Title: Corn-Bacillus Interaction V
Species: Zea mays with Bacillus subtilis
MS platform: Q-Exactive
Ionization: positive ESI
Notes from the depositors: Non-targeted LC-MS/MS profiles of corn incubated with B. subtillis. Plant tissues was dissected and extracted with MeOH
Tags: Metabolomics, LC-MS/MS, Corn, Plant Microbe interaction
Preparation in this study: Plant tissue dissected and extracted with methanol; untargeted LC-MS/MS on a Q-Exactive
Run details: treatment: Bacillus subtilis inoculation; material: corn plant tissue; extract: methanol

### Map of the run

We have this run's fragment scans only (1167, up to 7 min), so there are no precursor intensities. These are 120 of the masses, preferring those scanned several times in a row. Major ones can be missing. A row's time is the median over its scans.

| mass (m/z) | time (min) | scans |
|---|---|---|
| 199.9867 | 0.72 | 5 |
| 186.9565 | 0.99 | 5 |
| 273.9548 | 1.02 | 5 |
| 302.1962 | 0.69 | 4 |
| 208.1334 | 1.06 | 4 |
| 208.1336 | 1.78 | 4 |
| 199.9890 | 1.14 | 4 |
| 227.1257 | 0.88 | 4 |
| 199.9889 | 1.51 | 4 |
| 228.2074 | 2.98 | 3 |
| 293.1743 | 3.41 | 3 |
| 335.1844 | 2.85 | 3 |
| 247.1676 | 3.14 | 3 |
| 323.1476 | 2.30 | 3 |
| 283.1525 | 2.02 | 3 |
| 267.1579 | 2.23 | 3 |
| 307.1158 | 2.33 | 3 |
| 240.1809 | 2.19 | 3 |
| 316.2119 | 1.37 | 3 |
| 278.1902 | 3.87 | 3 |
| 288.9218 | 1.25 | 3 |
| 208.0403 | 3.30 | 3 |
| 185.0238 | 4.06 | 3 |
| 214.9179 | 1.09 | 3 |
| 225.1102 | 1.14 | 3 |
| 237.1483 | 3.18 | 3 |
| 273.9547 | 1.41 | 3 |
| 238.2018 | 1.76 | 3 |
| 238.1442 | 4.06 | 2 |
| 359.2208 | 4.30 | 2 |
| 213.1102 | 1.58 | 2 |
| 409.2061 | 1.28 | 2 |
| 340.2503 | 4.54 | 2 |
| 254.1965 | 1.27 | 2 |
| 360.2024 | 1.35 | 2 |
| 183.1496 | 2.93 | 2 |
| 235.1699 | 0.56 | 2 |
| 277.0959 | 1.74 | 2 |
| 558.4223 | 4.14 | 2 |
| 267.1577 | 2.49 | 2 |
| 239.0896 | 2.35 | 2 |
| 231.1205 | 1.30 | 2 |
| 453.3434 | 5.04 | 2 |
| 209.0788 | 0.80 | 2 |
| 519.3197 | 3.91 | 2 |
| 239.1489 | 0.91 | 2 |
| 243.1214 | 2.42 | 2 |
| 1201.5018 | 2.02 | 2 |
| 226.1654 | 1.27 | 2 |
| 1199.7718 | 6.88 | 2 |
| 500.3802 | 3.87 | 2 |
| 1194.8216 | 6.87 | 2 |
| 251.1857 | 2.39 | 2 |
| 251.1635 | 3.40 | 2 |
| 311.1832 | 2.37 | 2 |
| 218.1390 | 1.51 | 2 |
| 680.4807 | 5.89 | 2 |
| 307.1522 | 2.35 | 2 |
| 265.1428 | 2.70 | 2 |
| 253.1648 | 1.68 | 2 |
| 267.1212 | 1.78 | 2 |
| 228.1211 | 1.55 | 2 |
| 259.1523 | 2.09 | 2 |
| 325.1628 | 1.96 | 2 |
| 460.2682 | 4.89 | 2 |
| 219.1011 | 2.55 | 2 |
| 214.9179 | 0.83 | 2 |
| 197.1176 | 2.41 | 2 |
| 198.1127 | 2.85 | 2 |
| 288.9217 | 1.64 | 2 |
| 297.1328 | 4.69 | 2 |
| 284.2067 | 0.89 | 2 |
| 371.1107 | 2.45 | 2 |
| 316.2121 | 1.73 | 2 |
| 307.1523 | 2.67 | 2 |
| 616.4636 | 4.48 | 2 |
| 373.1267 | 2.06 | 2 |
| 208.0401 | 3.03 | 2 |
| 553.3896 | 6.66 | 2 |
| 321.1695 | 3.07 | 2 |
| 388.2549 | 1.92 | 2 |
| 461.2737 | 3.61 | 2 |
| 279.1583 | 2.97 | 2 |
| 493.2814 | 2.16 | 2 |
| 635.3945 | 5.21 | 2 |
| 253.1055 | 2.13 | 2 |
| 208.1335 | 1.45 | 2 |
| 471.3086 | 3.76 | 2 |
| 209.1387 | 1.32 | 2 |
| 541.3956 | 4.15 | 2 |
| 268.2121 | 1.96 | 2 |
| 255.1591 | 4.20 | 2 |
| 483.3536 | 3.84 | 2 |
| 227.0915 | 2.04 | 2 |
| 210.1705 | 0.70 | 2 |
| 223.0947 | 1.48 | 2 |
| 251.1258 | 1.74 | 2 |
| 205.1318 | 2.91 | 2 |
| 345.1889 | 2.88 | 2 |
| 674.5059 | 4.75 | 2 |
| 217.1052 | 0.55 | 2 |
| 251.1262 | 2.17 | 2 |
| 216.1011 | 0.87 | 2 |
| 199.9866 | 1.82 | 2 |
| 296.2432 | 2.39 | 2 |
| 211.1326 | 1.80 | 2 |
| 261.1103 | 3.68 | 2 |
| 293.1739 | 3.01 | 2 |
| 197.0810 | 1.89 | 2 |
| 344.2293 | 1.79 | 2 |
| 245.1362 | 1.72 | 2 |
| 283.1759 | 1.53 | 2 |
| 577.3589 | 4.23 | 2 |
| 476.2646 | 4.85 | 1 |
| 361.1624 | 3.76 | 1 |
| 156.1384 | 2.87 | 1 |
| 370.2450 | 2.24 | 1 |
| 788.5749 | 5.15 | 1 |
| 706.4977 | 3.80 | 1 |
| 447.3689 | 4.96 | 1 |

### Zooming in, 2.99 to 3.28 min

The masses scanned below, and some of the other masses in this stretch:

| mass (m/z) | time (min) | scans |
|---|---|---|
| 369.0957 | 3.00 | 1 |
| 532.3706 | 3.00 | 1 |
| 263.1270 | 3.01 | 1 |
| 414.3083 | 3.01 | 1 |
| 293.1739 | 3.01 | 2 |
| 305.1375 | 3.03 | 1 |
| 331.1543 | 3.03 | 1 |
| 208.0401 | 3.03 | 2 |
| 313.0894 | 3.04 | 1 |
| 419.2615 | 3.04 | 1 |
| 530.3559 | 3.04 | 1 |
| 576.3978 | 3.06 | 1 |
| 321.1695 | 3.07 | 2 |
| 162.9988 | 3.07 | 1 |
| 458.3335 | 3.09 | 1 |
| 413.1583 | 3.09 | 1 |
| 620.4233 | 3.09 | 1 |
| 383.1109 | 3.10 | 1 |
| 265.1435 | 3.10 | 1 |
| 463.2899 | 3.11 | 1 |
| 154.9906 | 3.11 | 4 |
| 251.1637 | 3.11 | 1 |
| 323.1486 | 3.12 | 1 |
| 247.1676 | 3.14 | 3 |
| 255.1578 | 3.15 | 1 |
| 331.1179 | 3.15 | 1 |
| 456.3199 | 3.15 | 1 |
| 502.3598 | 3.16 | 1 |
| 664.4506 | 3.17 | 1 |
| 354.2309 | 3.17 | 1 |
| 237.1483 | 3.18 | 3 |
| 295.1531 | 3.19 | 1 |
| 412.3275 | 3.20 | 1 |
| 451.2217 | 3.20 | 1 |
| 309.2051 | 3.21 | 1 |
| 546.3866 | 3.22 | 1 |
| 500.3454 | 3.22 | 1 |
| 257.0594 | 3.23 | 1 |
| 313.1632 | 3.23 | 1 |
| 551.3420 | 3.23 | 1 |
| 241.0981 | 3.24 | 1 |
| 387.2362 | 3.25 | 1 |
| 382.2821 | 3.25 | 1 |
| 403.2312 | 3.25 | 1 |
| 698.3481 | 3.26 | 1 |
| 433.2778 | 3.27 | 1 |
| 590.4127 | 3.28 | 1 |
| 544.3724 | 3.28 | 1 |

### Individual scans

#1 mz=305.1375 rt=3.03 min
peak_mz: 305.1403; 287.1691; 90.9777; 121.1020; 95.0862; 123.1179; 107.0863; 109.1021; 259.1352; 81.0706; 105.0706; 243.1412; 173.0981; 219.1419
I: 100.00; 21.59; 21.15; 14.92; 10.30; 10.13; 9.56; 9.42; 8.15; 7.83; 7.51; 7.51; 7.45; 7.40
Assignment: Low-mass fragments fit 123.1179 C9H15+, 121.1020 C9H13+, 109.1021 C8H13+, 107.0863 C8H11+, 105.0706 C8H9+, 95.0862 C7H11+, 81.0706 C6H9+. No formula scored well. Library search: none.

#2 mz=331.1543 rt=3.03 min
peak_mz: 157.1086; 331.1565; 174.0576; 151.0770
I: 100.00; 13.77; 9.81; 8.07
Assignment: Composition C19H23O5+; not identified further. This scan alone may not settle the call. Much of the strong signal is not assigned to this ion.

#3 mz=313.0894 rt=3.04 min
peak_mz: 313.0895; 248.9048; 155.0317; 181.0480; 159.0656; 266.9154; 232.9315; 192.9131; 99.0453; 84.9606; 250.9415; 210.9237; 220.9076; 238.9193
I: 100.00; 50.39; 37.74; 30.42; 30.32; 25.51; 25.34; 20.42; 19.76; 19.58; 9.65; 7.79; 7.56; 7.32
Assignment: Neutral losses: C5H8O4 to 181.0480. Low-mass fragments fit 99.0453 C5H7O2+. No formula scored well. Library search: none.

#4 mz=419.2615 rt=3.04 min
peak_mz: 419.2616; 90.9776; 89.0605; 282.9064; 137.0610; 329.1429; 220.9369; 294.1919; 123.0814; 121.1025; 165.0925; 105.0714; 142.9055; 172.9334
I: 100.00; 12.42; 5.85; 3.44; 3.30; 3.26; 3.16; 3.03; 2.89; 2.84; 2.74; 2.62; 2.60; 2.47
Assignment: Best ion formula, uncertain: C25H39O3S+. This scan alone may not settle the call.

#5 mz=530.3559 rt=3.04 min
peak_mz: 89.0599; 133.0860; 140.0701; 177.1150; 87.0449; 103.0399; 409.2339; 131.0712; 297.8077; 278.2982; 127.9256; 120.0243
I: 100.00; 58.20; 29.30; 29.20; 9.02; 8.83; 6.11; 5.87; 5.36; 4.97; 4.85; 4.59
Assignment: Low-mass fragments fit 131.0712 C6H11O3+, 103.0399 C4H7O3+, 89.0599 C4H9O2+, 87.0449 C4H7O2+. Possible markers: 89.0599 (polyethylene glycol unit). Ranked ion formulas (unconfirmed): C24H52NO11+ 0.20. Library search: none.

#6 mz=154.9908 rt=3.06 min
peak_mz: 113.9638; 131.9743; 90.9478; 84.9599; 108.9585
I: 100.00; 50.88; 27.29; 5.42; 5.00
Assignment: Reads as inorganic or metal-containing ion. (p = 0.80)

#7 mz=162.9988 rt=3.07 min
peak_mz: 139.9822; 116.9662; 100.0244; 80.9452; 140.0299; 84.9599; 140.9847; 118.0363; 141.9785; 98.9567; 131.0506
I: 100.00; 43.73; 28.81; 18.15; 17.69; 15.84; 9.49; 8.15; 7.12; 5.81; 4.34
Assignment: Reads as inorganic or metal-containing ion. (p = 0.80)

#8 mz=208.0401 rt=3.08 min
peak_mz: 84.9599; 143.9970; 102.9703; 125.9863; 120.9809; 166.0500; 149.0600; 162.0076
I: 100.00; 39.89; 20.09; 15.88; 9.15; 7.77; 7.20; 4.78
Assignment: Likely calcium adduct ion: CaC7H10N3O2+. (p = 0.80)

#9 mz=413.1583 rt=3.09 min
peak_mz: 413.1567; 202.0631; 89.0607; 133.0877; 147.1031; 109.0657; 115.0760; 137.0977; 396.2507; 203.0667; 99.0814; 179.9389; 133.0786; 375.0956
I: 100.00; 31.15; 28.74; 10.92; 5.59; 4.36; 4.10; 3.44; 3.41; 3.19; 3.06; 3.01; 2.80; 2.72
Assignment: Best ion formula, uncertain: C21H26NaO7+. This scan alone may not settle the call. (p = 0.69).
Ranked candidates for C21H26O7 [M+Na]+:
CC=Cc1cc(O)c(OC(C)C(O)c2cc(OC)c(O)c(OC)c2)c(OC)c1, p=17%
something else, p=83%
Fragment ions:
89.0607 = C4H9O2+
99.0814 = C6H11O+
109.0657 = C7H9O+
115.0760 = C6H11O2+
202.0631 = C12H10O3+•
413.1567 = precursor

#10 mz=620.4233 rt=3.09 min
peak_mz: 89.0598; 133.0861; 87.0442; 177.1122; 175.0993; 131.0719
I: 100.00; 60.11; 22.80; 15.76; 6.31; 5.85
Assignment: Best ion formula, uncertain: C28H62NO13+. (p = 0.51).
Fragment ions:
87.0442 = C4H7O2+
89.0598 = C4H9O2+
133.0861 = C6H13O3+
177.1122 = C8H17O4+

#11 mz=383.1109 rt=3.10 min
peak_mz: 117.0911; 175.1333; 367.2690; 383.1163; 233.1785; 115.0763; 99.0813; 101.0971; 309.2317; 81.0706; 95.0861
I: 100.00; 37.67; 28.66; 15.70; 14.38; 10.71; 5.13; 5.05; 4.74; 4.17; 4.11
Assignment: C19H20NaO7+; most likely C19H20O7 as [M+Na]+. No structure assigned. This scan alone may not settle the call. (p = 0.75).
Ranked candidates for C19H20O7 [M+Na]+:
Barbatic acid, COc1cc(C)c(C(=O)Oc2cc(C)c(C(=O)O)c(O)c2C)c(O)c1C, p=22%
something else, p=78%
Fragment ions:
81.0706 = C6H9+
95.0861 = C7H11+
99.0813 = C6H11O+
101.0971 = C6H13O+
115.0763 = C6H11O2+
117.0911 = C6H13O2+

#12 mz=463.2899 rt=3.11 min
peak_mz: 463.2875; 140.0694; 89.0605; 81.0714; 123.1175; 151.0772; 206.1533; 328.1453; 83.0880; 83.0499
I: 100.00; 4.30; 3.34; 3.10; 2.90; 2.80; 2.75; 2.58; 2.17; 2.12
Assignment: Composition C21H44NaO9+; not identified further. Another ion of the same compound would help confirm this.

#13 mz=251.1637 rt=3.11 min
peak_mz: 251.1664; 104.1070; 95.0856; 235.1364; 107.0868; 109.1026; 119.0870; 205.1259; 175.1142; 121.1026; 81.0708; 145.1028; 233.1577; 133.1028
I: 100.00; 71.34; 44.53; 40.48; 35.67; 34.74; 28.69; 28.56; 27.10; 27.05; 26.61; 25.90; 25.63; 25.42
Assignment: Low-mass fragments fit 107.0868 C8H11+, 104.1070 C5H14NO+, 95.0856 C7H11+, 81.0708 C6H9+. Possible markers: 104.1070 (choline). No formula scored well. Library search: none.

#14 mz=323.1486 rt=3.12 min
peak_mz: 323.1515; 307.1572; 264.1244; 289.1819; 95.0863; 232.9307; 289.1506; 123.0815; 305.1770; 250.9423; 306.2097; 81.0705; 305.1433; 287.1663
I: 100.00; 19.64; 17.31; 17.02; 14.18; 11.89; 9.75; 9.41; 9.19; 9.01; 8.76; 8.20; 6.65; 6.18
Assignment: Low-mass fragments fit 123.0815 C8H11O+, 95.0863 C7H11+, 81.0705 C6H9+. No formula scored well. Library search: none.

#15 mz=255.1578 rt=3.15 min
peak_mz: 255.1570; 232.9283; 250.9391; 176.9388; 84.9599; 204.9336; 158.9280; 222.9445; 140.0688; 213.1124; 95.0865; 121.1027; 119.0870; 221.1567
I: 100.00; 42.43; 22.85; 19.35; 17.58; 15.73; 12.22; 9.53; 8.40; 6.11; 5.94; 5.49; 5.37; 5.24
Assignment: Reads as inorganic or metal-containing ion. (p = 0.80)

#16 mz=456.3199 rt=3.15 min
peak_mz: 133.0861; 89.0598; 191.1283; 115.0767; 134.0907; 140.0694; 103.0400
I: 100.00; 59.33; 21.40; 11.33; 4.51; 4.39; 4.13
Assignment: Best ion formula, uncertain: C21H46NO9+. (p = 0.65).
Fragment ions:
89.0598 = C4H9O2+
103.0400 = C4H7O3+
133.0861 = C6H13O3+
191.1283 = C9H19O4+

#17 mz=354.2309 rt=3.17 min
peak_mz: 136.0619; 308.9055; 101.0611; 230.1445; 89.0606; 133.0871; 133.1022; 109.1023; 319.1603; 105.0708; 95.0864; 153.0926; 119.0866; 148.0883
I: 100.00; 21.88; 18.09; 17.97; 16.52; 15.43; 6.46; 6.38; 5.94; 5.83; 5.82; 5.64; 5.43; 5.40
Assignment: Low-mass fragments fit 133.1022 C10H13+, 119.0866 C9H11+, 109.1023 C8H13+, 105.0708 C8H9+, 95.0864 C7H11+, 89.0606 C4H9O2+. Possible markers: 89.0606 (polyethylene glycol unit). No formula scored well. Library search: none.

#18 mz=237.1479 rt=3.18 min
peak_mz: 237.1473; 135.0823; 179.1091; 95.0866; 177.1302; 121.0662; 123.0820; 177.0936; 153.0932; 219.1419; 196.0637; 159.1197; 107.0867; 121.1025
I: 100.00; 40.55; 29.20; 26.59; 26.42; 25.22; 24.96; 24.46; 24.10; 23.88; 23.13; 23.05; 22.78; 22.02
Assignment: Composition C14H21O3+; not identified further. This scan alone may not settle the call.

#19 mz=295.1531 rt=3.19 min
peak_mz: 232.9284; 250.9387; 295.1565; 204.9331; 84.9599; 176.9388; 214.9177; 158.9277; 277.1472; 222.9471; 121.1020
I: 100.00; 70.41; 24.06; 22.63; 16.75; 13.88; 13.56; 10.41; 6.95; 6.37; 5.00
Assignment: Best ion formula, uncertain: C14H24NaO5+. This scan alone may not settle the call. Much of the strong signal is not assigned to this ion.

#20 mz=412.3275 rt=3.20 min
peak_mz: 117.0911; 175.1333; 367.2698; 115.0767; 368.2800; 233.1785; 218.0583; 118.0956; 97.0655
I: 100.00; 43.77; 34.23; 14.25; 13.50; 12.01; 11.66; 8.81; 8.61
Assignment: Best ion formula, uncertain: C20H46NO7+. (p = 0.59).
Ranked candidates for C20H42O7 [M+NH4]+:
CCOCC(C)OCC(C)OCC(C)OCC(C)OCC(C)OCC(C)O, p=32%
CCOC(C)COC(C)COC(C)COC(C)COC(C)COC(C)CO, p=15%
something else, p=53%
Fragment ions:
97.0655 = C6H9O+
117.0911 = C6H13O2+
175.1333 = C9H19O3+
367.2698 = C18H39O7+

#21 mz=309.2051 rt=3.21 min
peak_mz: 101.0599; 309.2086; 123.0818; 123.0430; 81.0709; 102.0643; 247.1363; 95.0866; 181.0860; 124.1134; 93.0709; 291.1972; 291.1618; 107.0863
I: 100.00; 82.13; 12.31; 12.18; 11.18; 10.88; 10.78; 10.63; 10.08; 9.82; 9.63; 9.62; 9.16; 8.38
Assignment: Best ion formula, uncertain: C18H29O4+. This scan alone may not settle the call. (p = 0.71).
Fragment ions:
81.0709 = C6H9+
93.0709 = C7H9+
95.0866 = C7H11+
101.0599 = C5H9O2+
107.0863 = C8H11+
123.0430 = C7H7O2+
181.0860 = C10H13O3+
291.1972 = C18H27O3+
309.2086 = precursor

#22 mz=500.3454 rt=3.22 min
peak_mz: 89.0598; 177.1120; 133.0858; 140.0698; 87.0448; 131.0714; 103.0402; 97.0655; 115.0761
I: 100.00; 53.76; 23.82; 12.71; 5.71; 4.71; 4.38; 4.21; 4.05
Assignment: Low-mass fragments fit 89.0598 C4H9O2+, 87.0448 C4H7O2+. Possible markers: 89.0598 (polyethylene glycol unit). Ranked ion formulas (unconfirmed): C23H50NO10+ 0.17. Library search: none.

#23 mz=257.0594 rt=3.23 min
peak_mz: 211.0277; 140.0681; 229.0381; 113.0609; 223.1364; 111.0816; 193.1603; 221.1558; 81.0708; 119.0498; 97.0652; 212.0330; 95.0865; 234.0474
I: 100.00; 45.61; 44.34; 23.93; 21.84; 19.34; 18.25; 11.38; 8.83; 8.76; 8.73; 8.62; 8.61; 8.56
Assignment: Low-mass fragments fit 113.0609 C6H9O2+, 111.0816 C7H11O+, 95.0865 C7H11+, 81.0708 C6H9+. No formula scored well. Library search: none.

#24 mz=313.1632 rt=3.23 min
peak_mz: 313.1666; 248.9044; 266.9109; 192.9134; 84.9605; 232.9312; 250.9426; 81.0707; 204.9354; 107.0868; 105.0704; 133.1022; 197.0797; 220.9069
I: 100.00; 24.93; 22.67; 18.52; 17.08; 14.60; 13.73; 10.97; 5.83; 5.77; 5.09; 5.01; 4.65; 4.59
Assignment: Low-mass fragments fit 133.1022 C10H13+, 105.0704 C8H9+, 81.0707 C6H9+. No formula scored well. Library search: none.

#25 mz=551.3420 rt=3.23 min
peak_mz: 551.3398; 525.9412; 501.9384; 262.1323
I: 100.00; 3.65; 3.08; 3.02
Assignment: Composition C25H52NaO11+; not identified further. Another ion of the same compound would help confirm this.

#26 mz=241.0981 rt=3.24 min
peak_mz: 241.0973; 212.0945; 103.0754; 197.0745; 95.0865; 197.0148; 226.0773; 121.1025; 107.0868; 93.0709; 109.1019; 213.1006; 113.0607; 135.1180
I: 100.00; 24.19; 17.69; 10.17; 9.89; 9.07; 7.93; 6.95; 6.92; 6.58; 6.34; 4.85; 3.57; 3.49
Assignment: Low-mass fragments fit 135.1180 C10H15+, 113.0607 C6H9O2+, 109.1019 C8H13+, 95.0865 C7H11+, 93.0709 C7H9+. No formula scored well. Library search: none.

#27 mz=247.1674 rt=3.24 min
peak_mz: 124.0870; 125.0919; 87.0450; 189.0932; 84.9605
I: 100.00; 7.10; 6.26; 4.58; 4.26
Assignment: Best ion formula, uncertain: C12H19N6+. This scan alone may not settle the call. (p = 0.75).
Fragment ions:
124.0870 = C6H10N3+

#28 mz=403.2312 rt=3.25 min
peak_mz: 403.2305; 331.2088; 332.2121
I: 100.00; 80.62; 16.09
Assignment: C18H36NaO8+; most likely C18H36O8 as [M+Na]+. No structure assigned. (p = 0.85).
Fragment ions:
331.2088 = C15H32NaO6+
403.2305 = precursor

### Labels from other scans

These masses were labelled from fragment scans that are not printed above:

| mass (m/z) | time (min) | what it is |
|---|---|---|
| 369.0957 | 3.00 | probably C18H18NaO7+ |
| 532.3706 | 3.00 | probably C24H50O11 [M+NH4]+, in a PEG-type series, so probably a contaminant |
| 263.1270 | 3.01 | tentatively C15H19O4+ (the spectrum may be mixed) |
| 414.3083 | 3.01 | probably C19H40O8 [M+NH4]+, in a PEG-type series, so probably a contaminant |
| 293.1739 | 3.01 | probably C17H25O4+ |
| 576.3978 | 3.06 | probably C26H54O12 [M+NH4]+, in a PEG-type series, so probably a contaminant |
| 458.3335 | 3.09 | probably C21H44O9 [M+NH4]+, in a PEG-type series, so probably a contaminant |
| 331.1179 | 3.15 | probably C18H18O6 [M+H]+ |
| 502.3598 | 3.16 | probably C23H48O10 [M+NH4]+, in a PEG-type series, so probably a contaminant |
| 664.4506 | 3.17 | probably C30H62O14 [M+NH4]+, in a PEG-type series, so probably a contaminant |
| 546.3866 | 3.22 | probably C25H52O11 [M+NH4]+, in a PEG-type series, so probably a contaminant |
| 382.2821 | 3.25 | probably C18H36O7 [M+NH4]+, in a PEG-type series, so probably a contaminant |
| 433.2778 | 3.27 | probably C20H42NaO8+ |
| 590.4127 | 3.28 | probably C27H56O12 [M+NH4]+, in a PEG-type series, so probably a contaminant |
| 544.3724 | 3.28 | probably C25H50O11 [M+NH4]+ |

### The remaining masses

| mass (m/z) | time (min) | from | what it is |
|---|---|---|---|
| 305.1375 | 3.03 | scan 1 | unassigned |
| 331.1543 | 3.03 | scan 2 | probably C19H23O5+ (the spectrum may be mixed) |
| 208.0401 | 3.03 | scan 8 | probably a calcium adduct ion |
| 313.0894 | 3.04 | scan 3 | unassigned |
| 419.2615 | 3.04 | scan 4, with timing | tentatively C25H39O3S+, though it may just be [M+Na]+ of the molecule that gives 414.3083 (C19H40O8) |
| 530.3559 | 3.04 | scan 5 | unassigned |
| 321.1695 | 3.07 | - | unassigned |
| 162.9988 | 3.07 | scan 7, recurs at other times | probably an inorganic or metal-containing ion (perhaps background, or a peak's tail) |
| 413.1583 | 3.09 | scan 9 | tentatively C21H26NaO7+ |
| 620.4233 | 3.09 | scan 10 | tentatively C28H62NO13+, in a PEG-type series, so probably a contaminant |
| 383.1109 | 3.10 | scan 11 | probably C19H20O7 [M+Na]+ |
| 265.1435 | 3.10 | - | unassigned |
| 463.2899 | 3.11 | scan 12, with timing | probably [M+Na]+ of the molecule that gives 458.3335 (C21H44O9), in a PEG-type series, so probably a contaminant |
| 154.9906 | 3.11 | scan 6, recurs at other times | probably an inorganic or metal-containing ion (perhaps background, or a peak's tail) |
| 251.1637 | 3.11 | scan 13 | unassigned |
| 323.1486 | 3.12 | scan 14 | unassigned |
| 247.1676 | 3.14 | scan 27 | tentatively C12H19N6+ |
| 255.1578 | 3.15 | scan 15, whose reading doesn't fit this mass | unassigned |
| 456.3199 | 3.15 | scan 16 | tentatively C21H46NO9+ |
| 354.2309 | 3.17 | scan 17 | unassigned |
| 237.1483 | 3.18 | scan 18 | probably C14H21O3+ |
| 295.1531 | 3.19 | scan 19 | tentatively C14H24NaO5+ (the spectrum may be mixed) |
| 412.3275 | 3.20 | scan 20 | tentatively C20H46NO7+ |
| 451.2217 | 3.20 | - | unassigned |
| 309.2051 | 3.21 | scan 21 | tentatively C18H29O4+ |
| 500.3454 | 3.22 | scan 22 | unassigned |
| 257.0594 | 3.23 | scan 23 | unassigned |
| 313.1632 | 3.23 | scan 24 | unassigned |
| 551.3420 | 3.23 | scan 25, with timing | probably [M+Na]+ of the molecule that gives 546.3866 (C25H52O11), in a PEG-type series, so probably a contaminant |
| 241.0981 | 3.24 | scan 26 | unassigned |
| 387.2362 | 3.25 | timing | probably [M+Na]+ of the molecule that gives 382.2821 (C18H36O7), in a PEG-type series, so probably a contaminant |
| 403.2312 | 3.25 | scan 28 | probably C18H36O8 [M+Na]+ |
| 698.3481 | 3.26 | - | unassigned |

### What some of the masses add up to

- At 3.09 min, 2 masses probably come from one molecule, C21H44O9, in a PEG-type series, so probably a contaminant: 458.3335 [M+NH4]+ and 463.2899 [M+Na]+.
- At 3.22 min, 2 masses probably come from one molecule, C25H52O11, in a PEG-type series, so probably a contaminant: 546.3866 [M+NH4]+ and 551.3420 [M+Na]+.
- At 3.25 min, 2 masses probably come from one molecule, C18H36O7, in a PEG-type series, so probably a contaminant: 382.2821 [M+NH4]+ and 387.2362 [M+Na]+.